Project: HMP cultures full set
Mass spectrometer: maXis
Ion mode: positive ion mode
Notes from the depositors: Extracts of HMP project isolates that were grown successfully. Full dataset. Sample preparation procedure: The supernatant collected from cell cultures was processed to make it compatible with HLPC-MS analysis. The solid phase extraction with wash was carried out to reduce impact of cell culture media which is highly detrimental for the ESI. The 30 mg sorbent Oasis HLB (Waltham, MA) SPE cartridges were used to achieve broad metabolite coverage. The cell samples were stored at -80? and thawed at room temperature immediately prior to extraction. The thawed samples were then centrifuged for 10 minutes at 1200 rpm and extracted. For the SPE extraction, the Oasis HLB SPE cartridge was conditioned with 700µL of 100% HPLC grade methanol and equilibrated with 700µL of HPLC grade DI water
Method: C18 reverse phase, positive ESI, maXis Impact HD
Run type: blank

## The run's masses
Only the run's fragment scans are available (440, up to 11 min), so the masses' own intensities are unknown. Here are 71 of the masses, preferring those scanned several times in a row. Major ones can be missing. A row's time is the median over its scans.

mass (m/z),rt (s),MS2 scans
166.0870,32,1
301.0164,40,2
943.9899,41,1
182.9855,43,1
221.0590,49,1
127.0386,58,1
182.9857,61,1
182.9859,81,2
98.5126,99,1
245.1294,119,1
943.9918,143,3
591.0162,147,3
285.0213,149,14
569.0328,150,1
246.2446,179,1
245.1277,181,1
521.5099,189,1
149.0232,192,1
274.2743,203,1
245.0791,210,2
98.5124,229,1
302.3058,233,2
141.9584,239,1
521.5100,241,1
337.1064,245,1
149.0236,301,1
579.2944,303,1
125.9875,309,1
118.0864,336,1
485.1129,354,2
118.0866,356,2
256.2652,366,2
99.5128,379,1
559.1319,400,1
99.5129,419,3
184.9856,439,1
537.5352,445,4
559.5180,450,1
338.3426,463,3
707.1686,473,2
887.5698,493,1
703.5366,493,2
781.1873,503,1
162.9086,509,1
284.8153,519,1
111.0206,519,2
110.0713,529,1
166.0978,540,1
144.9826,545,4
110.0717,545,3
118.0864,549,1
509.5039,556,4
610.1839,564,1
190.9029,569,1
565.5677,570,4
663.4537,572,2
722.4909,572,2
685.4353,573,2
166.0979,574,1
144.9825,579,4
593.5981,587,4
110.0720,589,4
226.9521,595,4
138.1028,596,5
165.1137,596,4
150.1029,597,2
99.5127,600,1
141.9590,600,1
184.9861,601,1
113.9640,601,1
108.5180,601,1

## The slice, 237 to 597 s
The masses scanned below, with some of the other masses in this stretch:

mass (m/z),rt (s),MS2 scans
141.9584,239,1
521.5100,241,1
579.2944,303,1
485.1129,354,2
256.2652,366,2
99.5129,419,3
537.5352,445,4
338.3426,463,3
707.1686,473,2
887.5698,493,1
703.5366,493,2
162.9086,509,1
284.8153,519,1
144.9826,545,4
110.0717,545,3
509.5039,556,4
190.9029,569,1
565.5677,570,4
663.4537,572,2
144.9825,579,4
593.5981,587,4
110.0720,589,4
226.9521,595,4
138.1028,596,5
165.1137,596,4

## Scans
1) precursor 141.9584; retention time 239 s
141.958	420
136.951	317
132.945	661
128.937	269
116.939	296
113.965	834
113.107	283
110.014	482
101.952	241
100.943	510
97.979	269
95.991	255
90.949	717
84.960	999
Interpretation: Not annotated.

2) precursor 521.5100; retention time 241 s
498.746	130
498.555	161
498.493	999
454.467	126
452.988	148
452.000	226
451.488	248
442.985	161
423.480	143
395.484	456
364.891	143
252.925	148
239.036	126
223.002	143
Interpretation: No confident match or formula.

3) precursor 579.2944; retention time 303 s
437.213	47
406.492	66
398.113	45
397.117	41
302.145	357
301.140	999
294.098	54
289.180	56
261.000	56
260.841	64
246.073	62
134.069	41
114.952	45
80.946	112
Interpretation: Ion formula probably C32H44NaO8+. This ion alone may not settle the call. Estimated probability 0.57.
Peak formulas, by exact mass:
- 289.180 = C18H25O3+
- 261.000 = C10H6NaO7+

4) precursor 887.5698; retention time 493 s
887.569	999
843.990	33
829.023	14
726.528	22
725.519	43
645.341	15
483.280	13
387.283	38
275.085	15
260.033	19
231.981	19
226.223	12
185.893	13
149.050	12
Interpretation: Ion formula probably C45H84NaO15+. Estimated probability 0.57.
Peak formulas, by exact mass:
- 887.569 = C45H84NaO15+ precursor
- 645.341 = C30H54NaO13+
- 483.280 = C22H43O11+
- 387.283 = C23H40NaO3+

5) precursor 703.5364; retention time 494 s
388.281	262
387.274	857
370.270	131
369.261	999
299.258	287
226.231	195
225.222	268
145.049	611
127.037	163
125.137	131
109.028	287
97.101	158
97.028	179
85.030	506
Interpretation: Ion C39H75O10+, likely [M+H]+ of C39H74O10; structure open. Estimated probability 0.78.
Peak formulas, by exact mass:
- 387.274 = C21H39O6+
- 369.261 = C21H37O5+
- 299.258 = C18H35O3+
- 225.222 = C15H29O+
- 145.049 = C6H9O4+
- 127.037 = C6H7O3+
- 109.028 = C6H5O2+
- 97.101 = C7H13+
- 97.028 = C5H5O2+

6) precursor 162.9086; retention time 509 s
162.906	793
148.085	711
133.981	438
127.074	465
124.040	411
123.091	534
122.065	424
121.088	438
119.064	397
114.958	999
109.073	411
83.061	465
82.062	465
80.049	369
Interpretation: No annotation.

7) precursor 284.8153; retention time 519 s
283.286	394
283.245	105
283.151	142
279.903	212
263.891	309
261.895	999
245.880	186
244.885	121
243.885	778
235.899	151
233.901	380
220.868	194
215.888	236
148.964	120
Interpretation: Unknown.

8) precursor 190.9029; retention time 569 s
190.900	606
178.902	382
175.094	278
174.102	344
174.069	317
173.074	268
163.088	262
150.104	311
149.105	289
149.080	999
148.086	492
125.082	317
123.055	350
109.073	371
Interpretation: No annotation.

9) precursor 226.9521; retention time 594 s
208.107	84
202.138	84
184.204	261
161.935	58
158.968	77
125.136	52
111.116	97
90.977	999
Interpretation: Likely salt cluster ion. Estimated probability 0.80.

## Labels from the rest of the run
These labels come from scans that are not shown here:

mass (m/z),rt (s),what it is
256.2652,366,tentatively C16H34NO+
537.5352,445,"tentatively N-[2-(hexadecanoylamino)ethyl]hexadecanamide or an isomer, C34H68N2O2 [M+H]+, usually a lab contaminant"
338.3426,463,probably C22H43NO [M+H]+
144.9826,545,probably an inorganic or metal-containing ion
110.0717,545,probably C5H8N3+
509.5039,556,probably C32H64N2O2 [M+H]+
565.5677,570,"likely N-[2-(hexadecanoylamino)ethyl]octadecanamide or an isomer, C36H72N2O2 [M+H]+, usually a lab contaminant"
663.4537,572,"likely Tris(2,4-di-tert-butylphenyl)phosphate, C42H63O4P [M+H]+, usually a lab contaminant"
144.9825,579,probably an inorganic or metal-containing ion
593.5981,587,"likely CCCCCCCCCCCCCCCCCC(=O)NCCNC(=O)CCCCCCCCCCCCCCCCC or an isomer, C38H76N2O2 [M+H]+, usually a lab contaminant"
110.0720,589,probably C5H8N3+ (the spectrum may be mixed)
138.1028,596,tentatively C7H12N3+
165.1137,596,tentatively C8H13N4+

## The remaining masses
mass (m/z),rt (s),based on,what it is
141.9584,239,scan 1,unknown
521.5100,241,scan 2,unknown
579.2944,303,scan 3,tentatively C32H44NaO8+
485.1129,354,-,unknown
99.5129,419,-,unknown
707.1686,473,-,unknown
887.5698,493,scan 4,tentatively C45H84NaO15+
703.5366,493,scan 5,probably C39H74O10 [M+H]+
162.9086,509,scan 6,unknown
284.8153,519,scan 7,unknown
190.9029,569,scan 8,unknown
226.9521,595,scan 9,probably a salt cluster ion